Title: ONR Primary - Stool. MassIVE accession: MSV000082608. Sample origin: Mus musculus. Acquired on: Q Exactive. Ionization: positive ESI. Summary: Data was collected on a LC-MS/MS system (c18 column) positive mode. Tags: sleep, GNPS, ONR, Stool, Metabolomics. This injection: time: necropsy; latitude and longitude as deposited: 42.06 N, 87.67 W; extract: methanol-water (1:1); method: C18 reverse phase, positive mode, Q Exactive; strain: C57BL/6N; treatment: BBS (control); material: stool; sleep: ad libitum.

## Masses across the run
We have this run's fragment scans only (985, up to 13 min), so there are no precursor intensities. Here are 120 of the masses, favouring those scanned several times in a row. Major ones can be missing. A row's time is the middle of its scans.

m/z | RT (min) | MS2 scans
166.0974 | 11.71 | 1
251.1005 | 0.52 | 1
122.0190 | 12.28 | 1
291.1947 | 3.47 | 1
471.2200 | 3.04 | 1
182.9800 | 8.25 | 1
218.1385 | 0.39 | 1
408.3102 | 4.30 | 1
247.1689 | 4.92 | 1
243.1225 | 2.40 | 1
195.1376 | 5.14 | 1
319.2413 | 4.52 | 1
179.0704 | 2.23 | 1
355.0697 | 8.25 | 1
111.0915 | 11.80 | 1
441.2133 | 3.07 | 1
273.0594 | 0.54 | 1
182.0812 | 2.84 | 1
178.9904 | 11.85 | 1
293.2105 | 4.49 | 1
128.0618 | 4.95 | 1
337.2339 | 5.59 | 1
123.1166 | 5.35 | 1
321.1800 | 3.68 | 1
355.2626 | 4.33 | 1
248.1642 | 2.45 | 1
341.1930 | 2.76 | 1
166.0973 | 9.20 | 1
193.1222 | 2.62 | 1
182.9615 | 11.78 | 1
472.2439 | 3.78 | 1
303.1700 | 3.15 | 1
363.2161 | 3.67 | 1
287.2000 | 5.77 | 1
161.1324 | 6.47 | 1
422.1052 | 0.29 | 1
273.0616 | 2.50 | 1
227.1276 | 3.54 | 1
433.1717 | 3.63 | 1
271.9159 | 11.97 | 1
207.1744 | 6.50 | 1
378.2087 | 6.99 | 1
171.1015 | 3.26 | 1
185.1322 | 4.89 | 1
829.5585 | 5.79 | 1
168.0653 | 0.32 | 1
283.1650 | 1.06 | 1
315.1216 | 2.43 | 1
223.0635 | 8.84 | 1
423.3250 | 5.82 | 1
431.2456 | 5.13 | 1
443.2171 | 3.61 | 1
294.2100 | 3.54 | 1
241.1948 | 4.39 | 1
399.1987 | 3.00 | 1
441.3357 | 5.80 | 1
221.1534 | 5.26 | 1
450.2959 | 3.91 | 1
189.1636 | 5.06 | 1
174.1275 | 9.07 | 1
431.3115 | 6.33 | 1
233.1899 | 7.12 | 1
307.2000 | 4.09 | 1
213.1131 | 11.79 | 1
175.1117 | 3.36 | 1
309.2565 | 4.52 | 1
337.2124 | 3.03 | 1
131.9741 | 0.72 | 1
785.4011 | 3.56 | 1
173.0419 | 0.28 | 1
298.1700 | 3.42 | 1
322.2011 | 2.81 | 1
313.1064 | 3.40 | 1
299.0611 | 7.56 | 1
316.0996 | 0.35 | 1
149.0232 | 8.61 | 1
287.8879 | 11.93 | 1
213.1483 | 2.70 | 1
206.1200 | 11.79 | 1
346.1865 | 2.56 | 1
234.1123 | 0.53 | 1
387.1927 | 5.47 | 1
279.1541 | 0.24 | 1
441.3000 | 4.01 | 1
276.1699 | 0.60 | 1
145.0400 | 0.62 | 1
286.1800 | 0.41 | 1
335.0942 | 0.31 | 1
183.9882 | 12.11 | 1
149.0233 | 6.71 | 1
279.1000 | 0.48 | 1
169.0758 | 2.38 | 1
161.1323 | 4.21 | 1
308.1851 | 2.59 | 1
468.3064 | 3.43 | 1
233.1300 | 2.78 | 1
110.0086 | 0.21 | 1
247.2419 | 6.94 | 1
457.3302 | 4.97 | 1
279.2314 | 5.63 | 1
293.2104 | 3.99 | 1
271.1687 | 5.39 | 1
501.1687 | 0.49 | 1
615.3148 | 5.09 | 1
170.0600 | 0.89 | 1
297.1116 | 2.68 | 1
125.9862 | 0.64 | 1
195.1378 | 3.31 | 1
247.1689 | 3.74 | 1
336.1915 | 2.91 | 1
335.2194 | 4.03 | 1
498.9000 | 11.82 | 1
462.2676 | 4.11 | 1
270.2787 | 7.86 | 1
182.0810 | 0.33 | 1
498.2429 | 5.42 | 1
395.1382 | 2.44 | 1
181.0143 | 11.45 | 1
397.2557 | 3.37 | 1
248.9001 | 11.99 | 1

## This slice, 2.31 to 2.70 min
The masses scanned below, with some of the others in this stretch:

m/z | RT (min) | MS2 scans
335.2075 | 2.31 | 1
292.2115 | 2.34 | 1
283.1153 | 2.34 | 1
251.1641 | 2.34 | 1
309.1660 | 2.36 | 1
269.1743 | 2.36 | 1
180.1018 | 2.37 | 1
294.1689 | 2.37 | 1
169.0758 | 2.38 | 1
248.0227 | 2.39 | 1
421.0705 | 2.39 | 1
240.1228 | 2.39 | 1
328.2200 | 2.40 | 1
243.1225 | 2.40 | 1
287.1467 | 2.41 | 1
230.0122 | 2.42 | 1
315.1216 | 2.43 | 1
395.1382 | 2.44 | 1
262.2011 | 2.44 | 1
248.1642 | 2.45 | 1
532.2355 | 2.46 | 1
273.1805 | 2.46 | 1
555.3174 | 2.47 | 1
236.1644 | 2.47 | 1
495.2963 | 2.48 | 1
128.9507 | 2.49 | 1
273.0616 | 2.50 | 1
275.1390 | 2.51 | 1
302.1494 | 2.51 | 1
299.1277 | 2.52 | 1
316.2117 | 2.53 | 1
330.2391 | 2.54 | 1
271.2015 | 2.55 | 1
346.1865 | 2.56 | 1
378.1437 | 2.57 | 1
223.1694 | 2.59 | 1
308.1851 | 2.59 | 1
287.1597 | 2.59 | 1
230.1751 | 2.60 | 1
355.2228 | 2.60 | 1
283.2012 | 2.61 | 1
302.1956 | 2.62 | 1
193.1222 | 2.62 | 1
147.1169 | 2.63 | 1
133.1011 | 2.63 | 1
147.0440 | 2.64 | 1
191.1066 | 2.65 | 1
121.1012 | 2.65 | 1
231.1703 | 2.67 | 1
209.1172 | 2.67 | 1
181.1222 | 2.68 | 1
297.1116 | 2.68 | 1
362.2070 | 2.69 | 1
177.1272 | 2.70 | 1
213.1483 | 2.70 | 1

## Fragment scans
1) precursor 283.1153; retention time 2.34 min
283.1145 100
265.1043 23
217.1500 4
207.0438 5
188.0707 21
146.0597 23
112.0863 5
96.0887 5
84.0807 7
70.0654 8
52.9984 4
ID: Mass differences fit H2O to 265.1043. Small ions: 112.0863 C5H10N3+, 84.0807 C5H10N+, 70.0654 C4H8N+. Often a marker: 84.0807 (lysine or pipecolate immonium), 70.0654 (proline immonium); isomers are possible.

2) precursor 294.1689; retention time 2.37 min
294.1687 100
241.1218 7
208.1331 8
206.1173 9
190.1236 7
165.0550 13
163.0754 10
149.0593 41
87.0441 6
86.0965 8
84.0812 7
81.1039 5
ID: Best ion formula, uncertain: C16H24NO4+. Estimated probability 0.72.
Assigned peaks:
294.1687 = C16H24NO4+ precursor
241.1218 = C16H17O2+ (2 H2O + NH3 lost)
208.1331 = C12H18NO2+ (C4H6O2 lost)
206.1173 = C12H16NO2+ (C4H8O2 lost)
165.0550 = C9H9O3+ (C7H15NO lost)
163.0754 = C10H11O2+ (C6H13NO2 lost)
149.0593 = C9H9O2+ (C7H15NO2 lost)
87.0441 = C4H7O2+
86.0965 = C5H12N+
84.0812 = C5H10N+

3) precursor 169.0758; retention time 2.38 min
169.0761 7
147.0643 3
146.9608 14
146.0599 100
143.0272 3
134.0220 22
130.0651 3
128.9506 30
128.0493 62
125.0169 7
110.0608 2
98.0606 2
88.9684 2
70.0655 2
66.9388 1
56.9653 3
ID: Probably not a sample metabolite as such: calcium adduct ion, CaC5H13N4+. Estimated probability 0.74.

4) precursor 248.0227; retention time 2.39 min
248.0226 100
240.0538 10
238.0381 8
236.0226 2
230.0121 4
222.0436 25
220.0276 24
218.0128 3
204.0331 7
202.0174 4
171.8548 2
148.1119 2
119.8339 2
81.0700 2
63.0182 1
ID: Probably not a sample metabolite as such: calcium adduct ion, CaC10H10NO4+. Estimated probability 0.82.

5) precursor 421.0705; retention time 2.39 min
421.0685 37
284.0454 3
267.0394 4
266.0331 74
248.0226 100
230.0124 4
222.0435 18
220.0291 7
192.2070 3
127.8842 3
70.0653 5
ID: Small ions: 70.0653 C4H8N+. Ranked ion formulas (unconfirmed): C18H17N2O8S+, score 0.20.

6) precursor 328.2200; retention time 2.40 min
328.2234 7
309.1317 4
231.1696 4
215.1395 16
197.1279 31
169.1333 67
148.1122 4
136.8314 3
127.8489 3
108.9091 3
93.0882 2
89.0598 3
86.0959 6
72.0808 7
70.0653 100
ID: Ion C16H30N3O4+, likely [M+H]+ of C16H29N3O4; structure open. Estimated probability 0.71.
Assigned peaks:
328.2234 = C16H30N3O4+ precursor
231.1696 = C11H23N2O3+ (C5H7NO lost)
215.1395 = C10H19N2O3+ (C6H11NO lost)
197.1279 = C10H17N2O2+ (C6H13NO2 lost)
169.1333 = C9H17N2O+ (C7H13NO3 lost)
86.0959 = C5H12N+
72.0808 = C4H10N+
70.0653 = C4H8N+
Candidates for C16H29N3O4 [M+H]+, with the chance of each:
0.06 Diprotin B, CC(C)CC(NC(=O)C1CCCN1C(=O)C(N)C(C)C)C(=O)O
0.05 Pro-Val-Ile, CCC(C)C(NC(=O)C(NC(=O)C1CCCN1)C(C)C)C(=O)O
0.04 CCC(C)C(NC(=O)C1CCCN1C(=O)C(N)C(C)C)C(=O)O
0.85 something else

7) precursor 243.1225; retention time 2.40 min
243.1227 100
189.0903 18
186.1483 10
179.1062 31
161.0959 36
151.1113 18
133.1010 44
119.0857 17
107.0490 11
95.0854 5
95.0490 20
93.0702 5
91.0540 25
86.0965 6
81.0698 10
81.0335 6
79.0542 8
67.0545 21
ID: Mass differences fit 3 H2O to 189.0903, CH2O2 + H2O to 179.1062, C6H10O5 to 81.0698. Small ions: 133.1010 C10H13+, 119.0857 C9H11+, 107.0490 C7H7O+, 95.0854 C7H11+, 95.0490 C6H7O+, 93.0702 C7H9+, 91.0540 C7H7+, 86.0965 C5H12N+, 81.0698 C6H9+, 81.0335 C5H5O+, 79.0542 C6H7+, 67.0545 C5H7+. Often a marker: 91.0540 (benzyl or tropylium); isomers are possible.

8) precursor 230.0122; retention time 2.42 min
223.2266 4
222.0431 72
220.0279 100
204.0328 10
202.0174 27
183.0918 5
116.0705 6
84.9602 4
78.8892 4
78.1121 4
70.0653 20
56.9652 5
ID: Mass differences fit CO to 202.0174.

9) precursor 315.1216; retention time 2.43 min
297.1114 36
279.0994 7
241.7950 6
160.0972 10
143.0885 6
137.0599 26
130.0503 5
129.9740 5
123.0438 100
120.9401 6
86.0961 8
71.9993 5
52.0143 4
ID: Ion C18H19O5+, likely [M+H]+ of C18H18O5; structure open. Estimated probability 0.72.
Assigned peaks:
297.1114 = C18H17O4+ (H2O lost)
137.0599 = C8H9O2+ (C10H10O3 lost)
123.0438 = C7H7O2+ (C11H12O3 lost)

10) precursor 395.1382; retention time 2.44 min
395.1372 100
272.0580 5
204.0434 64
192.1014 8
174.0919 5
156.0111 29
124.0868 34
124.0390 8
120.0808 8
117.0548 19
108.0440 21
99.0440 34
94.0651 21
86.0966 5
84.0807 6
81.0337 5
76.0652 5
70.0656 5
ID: Ion C17H23N4O5S+, likely [M+H]+ of C17H22N4O5S; structure open. Estimated probability 0.89. Class: Benzene and substituted derivatives. A better scan would help confirm this.
Assigned peaks:
395.1372 = C17H23N4O5S+ precursor
272.0580 = C11H14NO5S+ (C6H9N3 lost)
192.1014 = C11H14NO2+
174.0919 = C11H12NO+
156.0111 = C6H6NO2S+
124.0868 = C6H10N3+
124.0390 = C6H6NO2+
120.0808 = C8H10N+
117.0548 = C5H9O3+
108.0440 = C6H6NO+
99.0440 = C5H7O2+
94.0651 = C6H8N+
86.0966 = C5H12N+
84.0807 = C5H10N+
81.0337 = C5H5O+
70.0656 = C4H8N+

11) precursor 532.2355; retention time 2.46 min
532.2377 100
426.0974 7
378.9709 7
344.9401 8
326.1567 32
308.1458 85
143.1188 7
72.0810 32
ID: Small ions: 72.0810 C4H10N+. Ranked ion formulas (unconfirmed): C28H38NO7S+, score 0.45.

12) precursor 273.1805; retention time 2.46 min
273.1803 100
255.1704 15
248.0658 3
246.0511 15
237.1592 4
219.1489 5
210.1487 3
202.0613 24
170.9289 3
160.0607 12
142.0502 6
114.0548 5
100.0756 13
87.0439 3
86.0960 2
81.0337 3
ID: Best ion formula, uncertain: C13H25N2O4+. A better scan would help confirm this. Estimated probability 0.87.
Assigned peaks:
273.1803 = C13H25N2O4+ precursor
255.1704 = C13H23N2O3+ (H2O lost)
237.1592 = C13H21N2O2+ (2 H2O lost)
219.1489 = C13H19N2O+ (3 H2O lost)
210.1487 = C12H20NO2+ (CH5NO2 lost)
160.0607 = C6H10NO4+ (C7H15N lost)
142.0502 = C6H8NO3+ (C7H17NO lost)
114.0548 = C5H8NO2+ (C8H17NO2 lost)
100.0756 = C5H10NO+ (C8H15NO3 lost)
87.0439 = C4H7O2+ (C9H18N2O2 lost)
86.0960 = C5H12N+ (C8H13NO4 lost)
81.0337 = C5H5O+ (C8H20N2O3 lost)

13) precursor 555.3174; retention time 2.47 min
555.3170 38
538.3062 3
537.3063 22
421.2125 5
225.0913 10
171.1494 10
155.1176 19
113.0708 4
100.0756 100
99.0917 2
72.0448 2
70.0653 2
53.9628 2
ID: Best ion formula, uncertain: C30H43N4O6+. A better scan would help confirm this. Estimated probability 0.69.
Assigned peaks:
555.3170 = C30H43N4O6+ precursor
537.3063 = C30H41N4O5+ (H2O lost)
421.2125 = C25H29N2O4+ (C5H14N2O2 lost)
225.0913 = C15H13O2+
171.1494 = C9H19N2O+
155.1176 = C8H15N2O+
100.0756 = C5H10NO+

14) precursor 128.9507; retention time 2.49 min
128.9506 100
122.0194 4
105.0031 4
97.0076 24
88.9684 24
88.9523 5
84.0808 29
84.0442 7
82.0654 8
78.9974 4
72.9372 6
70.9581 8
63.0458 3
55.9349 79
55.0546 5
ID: Likely inorganic or metal-containing ion. Estimated probability 0.80.

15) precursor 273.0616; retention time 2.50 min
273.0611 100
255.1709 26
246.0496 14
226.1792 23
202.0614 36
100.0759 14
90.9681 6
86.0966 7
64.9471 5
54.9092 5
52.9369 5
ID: Best ion formula, uncertain: C12H9N4O4+. A better scan would help confirm this.

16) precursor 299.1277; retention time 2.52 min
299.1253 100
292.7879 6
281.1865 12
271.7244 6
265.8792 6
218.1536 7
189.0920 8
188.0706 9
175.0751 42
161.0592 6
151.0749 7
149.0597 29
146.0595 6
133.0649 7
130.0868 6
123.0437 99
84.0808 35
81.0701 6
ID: Small ions: 130.0868 C6H12NO2+, 84.0808 C5H10N+, 81.0701 C6H9+. Often a marker: 84.0808 (lysine or pipecolate immonium); isomers are possible.

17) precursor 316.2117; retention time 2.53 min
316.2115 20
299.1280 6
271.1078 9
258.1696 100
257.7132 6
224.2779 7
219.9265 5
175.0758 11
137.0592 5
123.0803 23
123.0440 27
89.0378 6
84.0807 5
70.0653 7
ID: Best ion formula, uncertain: C16H30NO5+. Estimated probability 0.66.
Assigned peaks:
316.2115 = C16H30NO5+ precursor
258.1696 = C13H24NO4+ (C3H6O lost)
137.0592 = C8H9O2+
123.0803 = C8H11O+ (C8H19NO4 lost)
123.0440 = C7H7O2+
89.0378 = C7H5+
84.0807 = C5H10N+
70.0653 = C4H8N+

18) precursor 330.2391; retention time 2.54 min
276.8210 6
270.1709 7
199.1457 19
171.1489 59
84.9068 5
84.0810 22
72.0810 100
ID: Ion C16H32N3O4+, likely [M+H]+ of C16H31N3O4; structure open. Estimated probability 0.96.
Assigned peaks:
270.1709 = C14H24NO4+ (C2H8N2 lost)
171.1489 = C9H19N2O+ (C7H13NO3 lost)
84.0810 = C5H10N+
72.0810 = C4H10N+
Candidates for C16H31N3O4 [M+H]+, with the chance of each:
0.29 Val-Val-Leu, CC(C)CC(NC(=O)C(NC(=O)C(N)C(C)C)C(C)C)C(=O)O
0.18 Val-Val-Ile, CCC(C)C(NC(=O)C(NC(=O)C(N)C(C)C)C(C)C)C(=O)O
0.53 something else

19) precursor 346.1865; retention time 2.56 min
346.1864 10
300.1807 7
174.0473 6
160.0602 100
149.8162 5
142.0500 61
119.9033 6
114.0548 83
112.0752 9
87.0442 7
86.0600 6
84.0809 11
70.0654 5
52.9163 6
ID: Small ions: 142.0500 C6H8NO3+, 114.0548 C5H8NO2+, 87.0442 C4H7O2+, 86.0600 C4H8NO+, 84.0809 C5H10N+, 70.0654 C4H8N+.

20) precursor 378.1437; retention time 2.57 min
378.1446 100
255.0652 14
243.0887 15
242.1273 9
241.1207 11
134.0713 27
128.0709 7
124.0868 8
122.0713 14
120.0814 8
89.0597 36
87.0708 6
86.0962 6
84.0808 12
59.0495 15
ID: Ranked ion formulas (unconfirmed): C21H20N3O4+, score 0.67. The first would be C21H19N3O4 as [M+H]+. Under C21H20N3O4+: assigned product ions: 255.0652 C15H11O4+, 134.0713 C7H8N3+, 128.0709 C6H10NO2+, 124.0868 C6H10N3+, 122.0713 C6H8N3+, 120.0814 C8H10N+, 86.0962 C5H12N+, 84.0808 C5H10N+, 59.0495 C3H7O+.

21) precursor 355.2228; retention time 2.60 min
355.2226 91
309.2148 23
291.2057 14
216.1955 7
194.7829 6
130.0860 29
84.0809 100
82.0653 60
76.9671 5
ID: Best ion formula, uncertain: C18H31N2O5+. A better scan would help confirm this. Estimated probability 0.81.
Assigned peaks:
355.2226 = C18H31N2O5+ precursor
291.2057 = C17H27N2O2+ (CH2O2 + H2O lost)
216.1955 = C12H26NO2+ (C6H5NO3 lost)
130.0860 = C6H12NO2+
84.0809 = C5H10N+
82.0653 = C5H8N+

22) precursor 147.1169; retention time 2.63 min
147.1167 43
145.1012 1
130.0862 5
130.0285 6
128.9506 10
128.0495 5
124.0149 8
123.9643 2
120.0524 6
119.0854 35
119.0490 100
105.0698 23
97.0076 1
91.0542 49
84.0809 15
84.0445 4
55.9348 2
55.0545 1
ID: Mass differences fit C2H4 to 119.0854, C3H6 to 105.0698, C4H8 to 91.0542. Small ions: 119.0854 C9H11+, 105.0698 C8H9+, 91.0542 C7H7+. Often a marker: 91.0542 (benzyl or tropylium); isomers are possible.

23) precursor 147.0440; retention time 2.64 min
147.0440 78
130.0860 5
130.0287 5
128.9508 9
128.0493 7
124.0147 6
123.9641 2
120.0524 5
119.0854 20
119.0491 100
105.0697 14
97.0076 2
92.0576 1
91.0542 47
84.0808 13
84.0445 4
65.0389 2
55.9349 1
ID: Mass differences fit CO to 119.0491. Small ions: 91.0542 C7H7+, 84.0808 C5H10N+. Often a marker: 91.0542 (benzyl or tropylium); isomers are possible.

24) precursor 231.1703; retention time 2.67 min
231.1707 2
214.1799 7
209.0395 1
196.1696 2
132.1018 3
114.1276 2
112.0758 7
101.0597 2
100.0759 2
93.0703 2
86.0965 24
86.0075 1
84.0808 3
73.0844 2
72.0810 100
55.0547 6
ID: Ion C11H23N2O3+, likely [M+H]+ of C11H22N2O3; structure open. Estimated probability 1.00. Class: Carboxylic acids and derivatives.
Assigned peaks:
231.1707 = C11H23N2O3+ precursor
112.0758 = C6H10NO+ (C5H13NO2 lost)
86.0965 = C5H12N+ (C6H11NO3 lost)
72.0810 = C4H10N+ (C7H13NO3 lost)
55.0547 = C4H7+ (C7H16N2O3 lost)
Candidates for C11H22N2O3 [M+H]+, with the chance of each:
0.12 Valylleucine, CC(C)CC(NC(=O)C(N)C(C)C)C(=O)O
0.07 ValylIsoleucine, CCC(C)C(NC(=O)C(N)C(C)C)C(=O)O
0.81 something else

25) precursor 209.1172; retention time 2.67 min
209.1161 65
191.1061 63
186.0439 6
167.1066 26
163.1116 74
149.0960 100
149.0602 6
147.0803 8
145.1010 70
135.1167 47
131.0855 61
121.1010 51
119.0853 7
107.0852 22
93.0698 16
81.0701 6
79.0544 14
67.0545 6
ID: Tentatively 12-hydroxyjasmonic acid, O=C(O)CC1CCC(=O)C1CC=CCCO or a related isomer (C12H18O4, [M+H-H2O]+). Estimated probability 0.62.
Assigned peaks:
209.1161 = C12H17O3+ precursor
191.1061 = C12H15O2+ (H2O lost)
167.1066 = C10H15O2+ (C2H2O lost)
163.1116 = C11H15O+ (CH2O2 lost)
149.0960 = C10H13O+ (C2H4O2 lost)
149.0602 = C9H9O2+ (C3H8O lost)
147.0803 = C10H11O+ (C2H6O2 lost)
145.1010 = C11H13+ (CH2O2 + H2O lost)
135.1167 = C10H15+ (C2H2O3 lost)
131.0855 = C10H11+ (C2H6O3 lost)
121.1010 = C9H13+ (C3H4O3 lost)
119.0853 = C9H11+ (C3H6O3 lost)
107.0852 = C8H11+ (C4H6O3 lost)
93.0698 = C7H9+ (C5H8O3 lost)
81.0701 = C6H9+ (C6H8O3 lost)
79.0544 = C6H7+ (C6H10O3 lost)
67.0545 = C5H7+ (C7H10O3 lost)
Candidates for C12H18O4 [M+H-H2O]+, with the chance of each:
0.22 12-hydroxyjasmonic acid, O=C(O)CC1CCC(=O)C1CC=CCCO
0.06 4'-hydroxyjasmonic acid, CC(O)C=CCC1C(=O)CCC1CC(=O)O
0.72 something else

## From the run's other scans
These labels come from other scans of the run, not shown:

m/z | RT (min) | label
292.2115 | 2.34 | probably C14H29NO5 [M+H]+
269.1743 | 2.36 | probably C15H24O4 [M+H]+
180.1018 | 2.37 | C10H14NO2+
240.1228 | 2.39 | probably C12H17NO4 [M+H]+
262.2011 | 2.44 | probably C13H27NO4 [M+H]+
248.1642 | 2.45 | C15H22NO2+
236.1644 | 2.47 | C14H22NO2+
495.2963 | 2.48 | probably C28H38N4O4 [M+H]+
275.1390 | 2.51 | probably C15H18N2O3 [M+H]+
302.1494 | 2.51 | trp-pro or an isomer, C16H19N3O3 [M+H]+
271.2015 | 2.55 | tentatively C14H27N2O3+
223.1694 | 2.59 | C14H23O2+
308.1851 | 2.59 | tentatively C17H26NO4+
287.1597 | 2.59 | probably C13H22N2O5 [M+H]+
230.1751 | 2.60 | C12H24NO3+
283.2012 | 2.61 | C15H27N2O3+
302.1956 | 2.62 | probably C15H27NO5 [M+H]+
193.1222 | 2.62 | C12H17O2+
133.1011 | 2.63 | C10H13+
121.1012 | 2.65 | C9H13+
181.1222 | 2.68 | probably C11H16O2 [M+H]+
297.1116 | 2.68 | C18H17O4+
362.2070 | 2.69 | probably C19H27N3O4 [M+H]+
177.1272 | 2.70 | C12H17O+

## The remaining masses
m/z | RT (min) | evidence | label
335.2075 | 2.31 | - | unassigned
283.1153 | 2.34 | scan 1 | unassigned
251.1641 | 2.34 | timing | probably [M+H-H2O]+ of the molecule that gives 269.1743 (C15H24O4)
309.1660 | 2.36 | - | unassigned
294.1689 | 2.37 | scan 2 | tentatively C16H24NO4+
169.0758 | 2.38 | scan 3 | probably a calcium adduct ion
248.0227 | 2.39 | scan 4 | probably a calcium adduct ion
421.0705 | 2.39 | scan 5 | unassigned
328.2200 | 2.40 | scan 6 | probably C16H29N3O4 [M+H]+
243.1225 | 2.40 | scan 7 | unassigned
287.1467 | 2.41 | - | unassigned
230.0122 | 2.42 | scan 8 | unassigned
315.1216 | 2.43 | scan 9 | probably C18H18O5 [M+H]+
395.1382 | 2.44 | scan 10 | probably C17H22N4O5S [M+H]+
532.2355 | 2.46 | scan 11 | unassigned
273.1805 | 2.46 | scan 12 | tentatively C13H25N2O4+
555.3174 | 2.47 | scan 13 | tentatively C30H43N4O6+
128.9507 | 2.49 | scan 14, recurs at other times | probably an inorganic or metal-containing ion (perhaps background, or a peak's tail)
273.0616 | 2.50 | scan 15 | tentatively C12H9N4O4+
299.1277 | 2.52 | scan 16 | unassigned
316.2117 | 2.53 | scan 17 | tentatively C16H30NO5+
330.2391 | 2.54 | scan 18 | probably C16H31N3O4 [M+H]+
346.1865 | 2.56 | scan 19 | unassigned
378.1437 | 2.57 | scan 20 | unassigned
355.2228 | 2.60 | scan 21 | tentatively C18H31N2O5+
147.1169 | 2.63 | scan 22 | unassigned
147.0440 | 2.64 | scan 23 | unassigned
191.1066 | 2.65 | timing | probably [M+H-2H2O]+ of the molecule that gives 209.1172 (tentatively 12-hydroxyjasmonic acid or an isomer)
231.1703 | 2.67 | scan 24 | probably C11H22N2O3 [M+H]+
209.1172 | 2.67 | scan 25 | tentatively 12-hydroxyjasmonic acid or an isomer, C12H18O4 [M+H-H2O]+
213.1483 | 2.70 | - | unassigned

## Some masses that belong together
- At 2.36 min, 2 masses probably come from one molecule, C15H24O4: 269.1743 [M+H]+ and 251.1641 [M+H-H2O]+.
- At 2.67 min, 2 masses probably come from one molecule, tentatively 12-hydroxyjasmonic acid or an isomer (C12H18O4): 209.1172 [M+H-H2O]+ and 191.1066 [M+H-2H2O]+.